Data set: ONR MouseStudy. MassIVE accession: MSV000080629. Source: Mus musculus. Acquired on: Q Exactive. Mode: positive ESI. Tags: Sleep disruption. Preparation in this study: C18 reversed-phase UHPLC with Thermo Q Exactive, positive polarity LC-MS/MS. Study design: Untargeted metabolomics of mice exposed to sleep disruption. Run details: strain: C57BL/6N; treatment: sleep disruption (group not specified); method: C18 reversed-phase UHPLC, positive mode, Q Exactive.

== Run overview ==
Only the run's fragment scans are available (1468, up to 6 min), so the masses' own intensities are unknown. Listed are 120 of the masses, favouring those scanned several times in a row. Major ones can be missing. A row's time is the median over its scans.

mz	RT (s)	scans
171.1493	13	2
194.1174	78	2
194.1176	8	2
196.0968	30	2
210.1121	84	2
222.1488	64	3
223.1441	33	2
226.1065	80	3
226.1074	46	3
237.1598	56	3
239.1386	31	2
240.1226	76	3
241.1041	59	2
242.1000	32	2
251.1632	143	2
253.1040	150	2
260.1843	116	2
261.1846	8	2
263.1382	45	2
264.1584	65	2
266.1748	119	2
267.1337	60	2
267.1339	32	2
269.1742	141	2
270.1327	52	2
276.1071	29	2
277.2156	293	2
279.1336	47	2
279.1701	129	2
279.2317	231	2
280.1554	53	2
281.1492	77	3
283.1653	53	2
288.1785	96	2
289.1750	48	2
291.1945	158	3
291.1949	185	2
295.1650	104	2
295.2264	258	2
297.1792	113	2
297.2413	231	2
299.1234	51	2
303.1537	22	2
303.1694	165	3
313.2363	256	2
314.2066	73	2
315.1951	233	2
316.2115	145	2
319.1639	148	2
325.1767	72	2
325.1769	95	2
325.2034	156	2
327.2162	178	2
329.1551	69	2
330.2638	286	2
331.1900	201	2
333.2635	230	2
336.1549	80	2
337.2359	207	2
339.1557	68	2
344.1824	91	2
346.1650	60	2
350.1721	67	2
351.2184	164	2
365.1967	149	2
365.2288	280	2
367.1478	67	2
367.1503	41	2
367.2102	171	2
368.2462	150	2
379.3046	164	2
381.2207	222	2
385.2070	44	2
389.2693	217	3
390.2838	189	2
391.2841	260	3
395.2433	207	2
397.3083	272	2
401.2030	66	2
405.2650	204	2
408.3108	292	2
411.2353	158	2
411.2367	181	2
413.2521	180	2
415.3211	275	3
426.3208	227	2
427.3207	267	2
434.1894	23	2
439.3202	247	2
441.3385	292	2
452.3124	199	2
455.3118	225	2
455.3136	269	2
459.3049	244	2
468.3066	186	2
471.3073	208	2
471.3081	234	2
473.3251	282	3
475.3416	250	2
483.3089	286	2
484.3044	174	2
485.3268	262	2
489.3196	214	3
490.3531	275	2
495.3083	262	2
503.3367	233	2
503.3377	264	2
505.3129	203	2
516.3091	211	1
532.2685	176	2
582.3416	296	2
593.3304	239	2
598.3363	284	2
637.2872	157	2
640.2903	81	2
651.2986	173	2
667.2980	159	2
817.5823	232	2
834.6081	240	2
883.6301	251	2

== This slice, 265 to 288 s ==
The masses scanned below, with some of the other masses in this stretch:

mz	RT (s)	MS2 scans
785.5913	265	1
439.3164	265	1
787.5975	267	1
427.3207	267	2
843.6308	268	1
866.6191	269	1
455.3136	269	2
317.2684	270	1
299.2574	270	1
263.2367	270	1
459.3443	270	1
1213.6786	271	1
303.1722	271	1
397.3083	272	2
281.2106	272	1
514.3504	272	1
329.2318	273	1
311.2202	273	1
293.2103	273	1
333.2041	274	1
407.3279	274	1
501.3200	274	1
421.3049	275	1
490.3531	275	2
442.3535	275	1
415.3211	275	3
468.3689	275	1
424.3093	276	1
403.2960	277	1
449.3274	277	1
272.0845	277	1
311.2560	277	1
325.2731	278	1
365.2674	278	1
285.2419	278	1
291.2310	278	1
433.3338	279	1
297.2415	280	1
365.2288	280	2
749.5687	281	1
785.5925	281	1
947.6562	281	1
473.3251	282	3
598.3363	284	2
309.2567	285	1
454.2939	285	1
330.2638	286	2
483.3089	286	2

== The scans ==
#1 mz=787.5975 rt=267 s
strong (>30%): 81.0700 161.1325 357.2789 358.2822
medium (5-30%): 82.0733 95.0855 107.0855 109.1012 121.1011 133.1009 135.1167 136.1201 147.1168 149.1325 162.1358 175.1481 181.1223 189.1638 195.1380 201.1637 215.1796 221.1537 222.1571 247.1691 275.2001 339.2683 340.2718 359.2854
Ion formula C48H81O8+; adduct and structure open. What was isolated is the M+2 isotope of that ion. Estimated probability 0.96.

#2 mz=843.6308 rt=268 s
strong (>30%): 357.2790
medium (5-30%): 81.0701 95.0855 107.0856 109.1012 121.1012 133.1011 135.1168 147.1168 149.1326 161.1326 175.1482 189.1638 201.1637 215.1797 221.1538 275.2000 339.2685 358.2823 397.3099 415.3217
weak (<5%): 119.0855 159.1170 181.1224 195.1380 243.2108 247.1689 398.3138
Low-mass fragments fit 161.1326 C12H17+, 149.1326 C11H17+, 147.1168 C11H15+, 135.1168 C10H15+, 109.1012 C8H13+, 107.0856 C8H11+, 95.0855 C7H11+, 81.0701 C6H9+.

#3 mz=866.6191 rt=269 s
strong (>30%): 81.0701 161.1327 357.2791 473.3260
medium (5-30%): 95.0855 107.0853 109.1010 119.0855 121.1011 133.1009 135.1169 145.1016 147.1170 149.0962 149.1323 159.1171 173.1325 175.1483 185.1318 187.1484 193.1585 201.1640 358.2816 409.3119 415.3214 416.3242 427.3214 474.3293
Low-mass fragments fit 173.1325 C13H17+, 161.1327 C12H17+, 159.1171 C12H15+, 149.1323 C11H17+, 149.0962 C10H13O+, 147.1170 C11H15+, 145.1016 C11H13+, 135.1169 C10H15+, 119.0855 C9H11+, 109.1010 C8H13+, 107.0853 C8H11+, 95.0855 C7H11+, 81.0701 C6H9+.

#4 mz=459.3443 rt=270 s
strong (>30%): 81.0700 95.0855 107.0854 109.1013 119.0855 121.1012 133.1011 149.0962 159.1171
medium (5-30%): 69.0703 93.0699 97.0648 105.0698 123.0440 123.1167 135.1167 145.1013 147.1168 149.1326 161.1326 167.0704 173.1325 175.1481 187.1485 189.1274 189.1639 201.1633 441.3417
Ion formula probably C29H47O4+. Estimated probability 0.55.
Peak formulas, by exact mass: 69.0703: C5H9+; 81.0700: C6H9+; 93.0699: C7H9+; 95.0855: C7H11+; 97.0648: C6H9O+; 105.0698: C8H9+; 107.0854: C8H11+; 109.1013: C8H13+; 119.0855: C9H11+; 123.0440: C7H7O2+; 123.1167: C9H15+; 135.1167: C10H15+; 145.1013: C11H13+; 147.1168: C11H15+; 149.0962: C10H13O+; 149.1326: C11H17+; 159.1171: C12H15+; 161.1326: C12H17+; 167.0704: C9H11O3+; 173.1325: C13H17+; 175.1481: C13H19+; 187.1485: C14H19+; 189.1274: C13H17O+; 189.1639: C14H21+; 201.1633: C15H21+

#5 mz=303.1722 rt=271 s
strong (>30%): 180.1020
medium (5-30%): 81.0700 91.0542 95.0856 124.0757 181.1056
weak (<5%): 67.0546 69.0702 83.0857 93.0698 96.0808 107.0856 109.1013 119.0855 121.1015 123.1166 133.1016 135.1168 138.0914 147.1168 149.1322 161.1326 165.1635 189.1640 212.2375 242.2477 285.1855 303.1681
Ion formula probably C17H23N2O3+. Estimated probability 0.53.
Peak formulas, by exact mass: 81.0700: C6H9+; 91.0542: C7H7+; 95.0856: C7H11+; 109.1013: C8H13+; 124.0757: C7H10NO+; 180.1020: C10H14NO2+; 303.1681: C17H23N2O3+ (precursor)

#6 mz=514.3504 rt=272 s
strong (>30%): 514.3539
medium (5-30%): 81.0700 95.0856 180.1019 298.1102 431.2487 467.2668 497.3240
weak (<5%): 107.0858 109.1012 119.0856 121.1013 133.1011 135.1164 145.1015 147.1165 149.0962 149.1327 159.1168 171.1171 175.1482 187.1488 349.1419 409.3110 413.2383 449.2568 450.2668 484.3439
Ion formula probably C31H48NO5+. A better scan would help confirm this. Estimated probability 0.76.
Peak formulas, by exact mass: 81.0700: C6H9+; 95.0856: C7H11+; 107.0858: C8H11+; 109.1012: C8H13+; 119.0856: C9H11+; 135.1164: C10H15+; 145.1015: C11H13+; 147.1165: C11H15+; 149.0962: C10H13O+; 149.1327: C11H17+; 159.1168: C12H15+; 171.1171: C13H15+; 175.1482: C13H19+; 180.1019: C10H14NO2+; 187.1488: C14H19+; 409.3110: C28H41O2+; 484.3439: C30H46NO4+ (loss of CH2O); 497.3240: C31H45O5+ (loss of NH3); 514.3539: C31H48NO5+ (precursor)

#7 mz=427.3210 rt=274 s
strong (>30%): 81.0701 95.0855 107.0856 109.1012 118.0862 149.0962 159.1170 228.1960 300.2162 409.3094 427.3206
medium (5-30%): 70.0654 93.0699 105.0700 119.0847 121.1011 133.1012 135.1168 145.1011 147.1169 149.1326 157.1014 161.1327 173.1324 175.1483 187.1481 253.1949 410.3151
Neutral losses: H2O to 409.3094. Low-mass fragments fit 173.1324 C13H17+, 161.1327 C12H17+, 159.1170 C12H15+, 157.1014 C12H13+, 149.1326 C11H17+, 149.0962 C10H13O+, 147.1169 C11H15+, 145.1011 C11H13+, 135.1168 C10H15+, 119.0847 C9H11+, 118.0862 C5H12NO2+, 109.1012 C8H13+, 107.0856 C8H11+, 105.0700 C8H9+, 95.0855 C7H11+, 93.0699 C7H9+, 81.0701 C6H9+, 70.0654 C4H8N+. Commonly read as 70.0654 (proline immonium), though other structures fit.

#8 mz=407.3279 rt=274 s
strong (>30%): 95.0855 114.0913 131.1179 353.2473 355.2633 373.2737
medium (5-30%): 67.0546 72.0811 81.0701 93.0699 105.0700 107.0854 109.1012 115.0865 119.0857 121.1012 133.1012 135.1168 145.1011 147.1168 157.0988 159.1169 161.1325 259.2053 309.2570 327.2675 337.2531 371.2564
Ion formula probably C24H43N2O3+. A better scan would help confirm this. Estimated probability 0.89.
Peak formulas, by exact mass: 67.0546: C5H7+; 72.0811: C4H10N+; 81.0701: C6H9+; 93.0699: C7H9+; 95.0855: C7H11+; 105.0700: C8H9+; 107.0854: C8H11+; 109.1012: C8H13+; 114.0913: C6H12NO+; 115.0865: C5H11N2O+; 119.0857: C9H11+; 131.1179: C6H15N2O+; 135.1168: C10H15+; 145.1011: C11H13+; 147.1168: C11H15+; 159.1169: C12H15+; 161.1325: C12H17+; 259.2053: C18H27O+; 309.2570: C23H33+; 327.2675: C23H35O+

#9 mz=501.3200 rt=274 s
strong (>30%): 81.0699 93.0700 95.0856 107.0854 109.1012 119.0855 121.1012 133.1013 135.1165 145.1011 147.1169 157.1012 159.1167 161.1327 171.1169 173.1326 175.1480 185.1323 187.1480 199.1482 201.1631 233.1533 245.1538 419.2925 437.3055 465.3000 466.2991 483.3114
Neutral losses: H2O to 483.3114, 2 H2O to 465.3000, CH2O2 + H2O to 437.3055. Low-mass fragments fit 173.1326 C13H17+, 171.1169 C13H15+, 161.1327 C12H17+, 159.1167 C12H15+, 157.1012 C12H13+, 147.1169 C11H15+, 145.1011 C11H13+, 135.1165 C10H15+, 119.0855 C9H11+, 109.1012 C8H13+, 107.0854 C8H11+, 95.0856 C7H11+, 93.0700 C7H9+, 81.0699 C6H9+.

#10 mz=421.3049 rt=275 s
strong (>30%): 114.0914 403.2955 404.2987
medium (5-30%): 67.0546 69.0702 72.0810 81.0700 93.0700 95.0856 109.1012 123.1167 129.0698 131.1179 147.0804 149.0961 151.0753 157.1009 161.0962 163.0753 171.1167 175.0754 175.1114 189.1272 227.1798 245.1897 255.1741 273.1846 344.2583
C24H41N2O4+; most likely C24H40N2O4 as [M+H]+. No structure assigned. Estimated probability 0.83.
Peak formulas, by exact mass: 67.0546: C5H7+; 69.0702: C5H9+; 72.0810: C4H10N+; 81.0700: C6H9+; 93.0700: C7H9+; 95.0856: C7H11+; 109.1012: C8H13+; 114.0914: C6H12NO+; 123.1167: C9H15+; 129.0698: C10H9+; 131.1179: C6H15N2O+; 147.0804: C10H11O+; 149.0961: C10H13O+; 151.0753: C9H11O2+; 157.1009: C12H13+; 161.0962: C11H13O+; 163.0753: C10H11O2+; 171.1167: C13H15+; 175.0754: C11H11O2+; 175.1114: C12H15O+; 189.1272: C13H17O+; 227.1798: C17H23+; 245.1897: C17H25O+; 273.1846: C18H25O2+; 344.2583: C22H34NO2+ (loss of C2H7NO2); 403.2955: C24H39N2O3+ (loss of H2O)

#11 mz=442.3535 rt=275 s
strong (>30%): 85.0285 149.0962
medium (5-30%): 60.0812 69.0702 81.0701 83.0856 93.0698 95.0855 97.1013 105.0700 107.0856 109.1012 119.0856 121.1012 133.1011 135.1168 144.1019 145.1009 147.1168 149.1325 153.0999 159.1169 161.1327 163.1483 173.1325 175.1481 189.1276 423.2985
Lipid: CAR 18:1;O (C25H47NO5, [M+H]+).
Peak formulas, by exact mass: 60.0812: C3H10N+; 69.0702: C5H9+; 81.0701: C6H9+; 83.0856: C6H11+; 85.0285: C4H5O2+; 93.0698: C7H9+; 95.0855: C7H11+; 97.1013: C7H13+; 105.0700: C8H9+; 107.0856: C8H11+; 109.1012: C8H13+; 119.0856: C9H11+; 135.1168: C10H15+; 144.1019: C7H14NO2+; 145.1009: C11H13+; 147.1168: C11H15+; 149.0962: C10H13O+; 149.1325: C11H17+; 159.1169: C12H15+; 161.1327: C12H17+; 163.1483: C12H19+; 173.1325: C13H17+; 175.1481: C13H19+; 189.1276: C13H17O+

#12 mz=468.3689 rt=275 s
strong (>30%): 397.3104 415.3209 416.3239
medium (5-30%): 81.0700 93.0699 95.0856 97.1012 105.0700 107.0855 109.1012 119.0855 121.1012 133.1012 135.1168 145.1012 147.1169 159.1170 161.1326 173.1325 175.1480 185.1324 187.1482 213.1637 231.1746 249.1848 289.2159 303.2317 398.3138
Likely trihydroxycholestanoic acid, CC(CCCC(C)C1CCC2C3C(O)CC4CC(O)CCC4(C)C3CC(O)C12C)C(=O)O (C27H46O5, [M+NH4]+). Estimated probability 0.75.
Chance of each structure for C27H46O5 [M+NH4]+: trihydroxycholestanoic acid, CC(CCCC(C)C1CCC2C3C(O)CC4CC(O)CCC4(C)C3CC(O)C12C)C(=O)O, p=0.75; CC(CCCC(C)C1CC(O)C2C3C(O)CC4CC(O)CCC4(C)C3CCC12C)C(=O)O, p=0.03; none of these, p=0.22
Peak formulas, by exact mass: 81.0700: C6H9+; 93.0699: C7H9+; 95.0856: C7H11+; 97.1012: C7H13+; 105.0700: C8H9+; 107.0855: C8H11+; 109.1012: C8H13+; 119.0855: C9H11+; 135.1168: C10H15+; 145.1012: C11H13+; 147.1169: C11H15+; 159.1170: C12H15+; 161.1326: C12H17+; 173.1325: C13H17+; 175.1480: C13H19+; 185.1324: C14H17+; 187.1482: C14H19+; 213.1637: C16H21+; 231.1746: C16H23O+; 249.1848: C16H25O2+; 397.3104: C27H41O2+; 415.3209: C27H43O3+ (loss of 2 H2O + NH3)

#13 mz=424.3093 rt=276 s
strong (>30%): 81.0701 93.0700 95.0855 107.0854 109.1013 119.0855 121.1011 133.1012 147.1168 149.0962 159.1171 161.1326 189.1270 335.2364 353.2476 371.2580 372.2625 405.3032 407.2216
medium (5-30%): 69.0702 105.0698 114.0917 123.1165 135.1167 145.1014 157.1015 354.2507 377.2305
Low-mass fragments fit 161.1326 C12H17+, 159.1171 C12H15+, 157.1015 C12H13+, 149.0962 C10H13O+, 147.1168 C11H15+, 145.1014 C11H13+, 135.1167 C10H15+, 123.1165 C9H15+, 119.0855 C9H11+, 114.0917 C6H12NO+, 109.1013 C8H13+, 107.0854 C8H11+, 105.0698 C8H9+, 95.0855 C7H11+, 93.0700 C7H9+, 81.0701 C6H9+, 69.0702 C5H9+.

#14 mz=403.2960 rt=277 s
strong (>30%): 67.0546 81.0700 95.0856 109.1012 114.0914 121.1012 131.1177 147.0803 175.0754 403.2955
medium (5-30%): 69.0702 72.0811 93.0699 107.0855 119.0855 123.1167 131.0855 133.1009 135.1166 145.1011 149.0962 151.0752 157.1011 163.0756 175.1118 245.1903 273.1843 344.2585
Ion formula probably C24H39N2O3+. This ion alone may not settle the call. Estimated probability 0.81.
Peak formulas, by exact mass: 67.0546: C5H7+; 69.0702: C5H9+; 72.0811: C4H10N+; 81.0700: C6H9+; 93.0699: C7H9+; 95.0856: C7H11+; 107.0855: C8H11+; 109.1012: C8H13+; 114.0914: C6H12NO+; 119.0855: C9H11+; 123.1167: C9H15+; 131.0855: C10H11+; 131.1177: C6H15N2O+; 135.1166: C10H15+; 145.1011: C11H13+; 147.0803: C10H11O+; 149.0962: C10H13O+; 151.0752: C9H11O2+; 157.1011: C12H13+; 163.0756: C10H11O2+; 175.0754: C11H11O2+; 175.1118: C12H15O+; 245.1903: C17H25O+; 273.1843: C18H25O2+; 344.2585: C22H34NO2+ (loss of C2H5NO); 403.2955: C24H39N2O3+ (precursor)

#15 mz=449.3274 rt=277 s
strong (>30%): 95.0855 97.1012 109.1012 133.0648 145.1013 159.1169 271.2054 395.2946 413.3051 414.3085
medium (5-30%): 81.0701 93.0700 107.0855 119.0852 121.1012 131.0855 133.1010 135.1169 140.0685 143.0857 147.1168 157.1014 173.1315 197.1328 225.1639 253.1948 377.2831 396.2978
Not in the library, but it fragments like trihydroxycholestanoic acid (CC(CCCC(C)C1CCC2C3C(O)CC4CC(O)CCC4(C)C3CC(O)C12C)C(=O)O) offset by -2.0157 = -H2. So [M+H]+ of C27H44O5. The formula is firmer than the structure.
Peak formulas, by exact mass: 81.0701: C6H9+; 93.0700: C7H9+; 95.0855: C7H11+; 97.1012: C7H13+; 107.0855: C8H11+; 109.1012: C8H13+; 119.0852: C9H11+; 131.0855: C10H11+; 135.1169: C10H15+; 143.0857: C11H11+; 145.1013: C11H13+; 147.1168: C11H15+; 157.1014: C12H13+; 159.1169: C12H15+; 173.1315: C13H17+; 197.1328: C15H17+; 377.2831: C27H37O+; 395.2946: C27H39O2+ (loss of 3 H2O); 413.3051: C27H41O3+ (loss of 2 H2O)

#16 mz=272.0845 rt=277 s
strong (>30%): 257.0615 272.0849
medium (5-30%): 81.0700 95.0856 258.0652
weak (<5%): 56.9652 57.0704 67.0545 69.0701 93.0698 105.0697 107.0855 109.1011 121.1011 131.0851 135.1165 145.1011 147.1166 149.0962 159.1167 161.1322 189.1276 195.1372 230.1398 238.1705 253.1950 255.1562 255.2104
Ranked ion formulas (unconfirmed): C14H14N3OS+, score 0.35; C16H15ClNO+, score 0.31. Low-mass fragments fit 145.1011 C11H13+, 107.0855 C8H11+, 105.0697 C8H9+, 93.0698 C7H9+, 81.0700 C6H9+, 69.0701 C5H9+, 67.0545 C5H7+, 57.0704 C4H9+.

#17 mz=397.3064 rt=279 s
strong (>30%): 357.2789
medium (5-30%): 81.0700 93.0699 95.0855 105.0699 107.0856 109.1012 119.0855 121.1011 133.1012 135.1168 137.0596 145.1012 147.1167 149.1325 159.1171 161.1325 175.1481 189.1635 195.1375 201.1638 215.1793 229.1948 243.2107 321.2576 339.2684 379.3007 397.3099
Ion formula C22H41N2O4+; adduct and structure open. This ion alone may not settle the call. Estimated probability 0.93.
Peak formulas, by exact mass: 81.0700: C6H9+; 93.0699: C7H9+; 95.0855: C7H11+; 105.0699: C8H9+; 107.0856: C8H11+; 109.1012: C8H13+; 119.0855: C9H11+; 135.1168: C10H15+; 137.0596: C8H9O2+; 145.1012: C11H13+; 147.1167: C11H15+; 149.1325: C11H17+; 159.1171: C12H15+; 161.1325: C12H17+; 175.1481: C13H19+; 189.1635: C14H21+; 195.1375: C12H19O2+; 201.1638: C15H21+; 215.1793: C16H23+; 397.3099: C22H41N2O4+ (precursor)

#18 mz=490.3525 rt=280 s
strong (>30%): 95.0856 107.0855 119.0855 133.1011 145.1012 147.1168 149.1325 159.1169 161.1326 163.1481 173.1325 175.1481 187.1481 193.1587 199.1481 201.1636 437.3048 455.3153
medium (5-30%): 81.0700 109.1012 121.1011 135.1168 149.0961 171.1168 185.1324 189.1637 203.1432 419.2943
Ion formula probably C27H49NNaO5+. This ion alone may not settle the call. Estimated probability 0.81.
Peak formulas, by exact mass: 81.0700: C6H9+; 95.0856: C7H11+; 107.0855: C8H11+; 109.1012: C8H13+; 119.0855: C9H11+; 135.1168: C10H15+; 145.1012: C11H13+; 147.1168: C11H15+; 149.0961: C10H13O+; 149.1325: C11H17+; 159.1169: C12H15+; 161.1326: C12H17+; 163.1481: C12H19+; 171.1168: C13H15+; 173.1325: C13H17+; 175.1481: C13H19+; 185.1324: C14H17+; 187.1481: C14H19+; 189.1637: C14H21+; 193.1587: C13H21O+; 199.1481: C15H19+; 201.1636: C15H21+; 203.1432: C14H19O+

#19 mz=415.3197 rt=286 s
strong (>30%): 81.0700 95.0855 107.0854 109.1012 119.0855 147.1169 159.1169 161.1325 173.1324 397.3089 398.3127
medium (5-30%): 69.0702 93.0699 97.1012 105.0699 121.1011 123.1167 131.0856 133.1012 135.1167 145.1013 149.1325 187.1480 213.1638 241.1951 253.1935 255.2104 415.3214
Comes out with scan 12, and together they fit one molecule, C27H46O5, as [M+NH4]+ there and [M+H-2H2O]+ here. That would make the ion C27H43O3+.
Peak formulas, by exact mass: 69.0702: C5H9+; 81.0700: C6H9+; 93.0699: C7H9+; 95.0855: C7H11+; 97.1012: C7H13+; 105.0699: C8H9+; 107.0854: C8H11+; 109.1012: C8H13+; 119.0855: C9H11+; 123.1167: C9H15+; 131.0856: C10H11+; 135.1167: C10H15+; 145.1013: C11H13+; 147.1169: C11H15+; 149.1325: C11H17+; 159.1169: C12H15+; 161.1325: C12H17+; 173.1324: C13H17+; 187.1480: C14H19+; 213.1638: C16H21+; 241.1951: C18H25+; 255.2104: C19H27+; 397.3089: C27H41O2+ (loss of H2O); 415.3214: C27H43O3+ (precursor)

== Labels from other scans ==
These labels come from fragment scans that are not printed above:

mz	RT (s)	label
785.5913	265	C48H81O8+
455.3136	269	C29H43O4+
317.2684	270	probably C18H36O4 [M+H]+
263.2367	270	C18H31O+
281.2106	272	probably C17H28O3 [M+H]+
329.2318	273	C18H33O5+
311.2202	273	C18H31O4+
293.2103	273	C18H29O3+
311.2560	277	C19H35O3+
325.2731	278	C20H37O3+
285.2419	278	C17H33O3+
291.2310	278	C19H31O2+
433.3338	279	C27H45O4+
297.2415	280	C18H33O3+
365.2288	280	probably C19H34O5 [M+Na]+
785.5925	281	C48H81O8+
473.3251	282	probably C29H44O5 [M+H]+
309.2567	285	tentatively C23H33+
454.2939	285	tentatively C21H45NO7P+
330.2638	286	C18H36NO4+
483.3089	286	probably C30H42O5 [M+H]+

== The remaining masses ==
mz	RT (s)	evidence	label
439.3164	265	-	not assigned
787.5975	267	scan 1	perhaps an isotope peak of C48H81O8+
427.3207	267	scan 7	not assigned
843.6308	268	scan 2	not assigned
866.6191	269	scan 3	not assigned
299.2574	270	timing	probably [M+H-H2O]+ of the molecule that gives 317.2684 (C18H36O4)
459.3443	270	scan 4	tentatively C29H47O4+
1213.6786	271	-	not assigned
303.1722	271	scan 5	tentatively C17H23N2O3+
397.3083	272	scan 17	probably C22H41N2O4+
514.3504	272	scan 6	tentatively C31H48NO5+
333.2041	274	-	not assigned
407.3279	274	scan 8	tentatively C24H43N2O3+
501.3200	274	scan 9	not assigned
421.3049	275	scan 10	probably C24H40N2O4 [M+H]+
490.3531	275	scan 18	tentatively C27H49NNaO5+
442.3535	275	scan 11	CAR 18:1;O, C25H47NO5 [M+H]+
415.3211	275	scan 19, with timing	probably [M+H-2H2O]+ of the molecule that gives 468.3689 (likely trihydroxycholestanoic acid)
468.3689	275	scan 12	likely trihydroxycholestanoic acid, C27H46O5 [M+NH4]+
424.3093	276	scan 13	not assigned
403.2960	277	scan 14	tentatively C24H39N2O3+
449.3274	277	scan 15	probably C27H44O5 [M+H]+
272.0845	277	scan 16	not assigned
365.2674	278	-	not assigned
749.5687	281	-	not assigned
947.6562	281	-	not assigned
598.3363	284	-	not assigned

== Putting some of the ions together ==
- At 270 s, 2 masses probably come from one molecule, C18H36O4: 317.2684 [M+H]+ and 299.2574 [M+H-H2O]+.
- At 275 s, 2 masses probably come from one molecule, likely trihydroxycholestanoic acid (C27H46O5): 468.3689 [M+NH4]+ and 415.3211 [M+H-2H2O]+.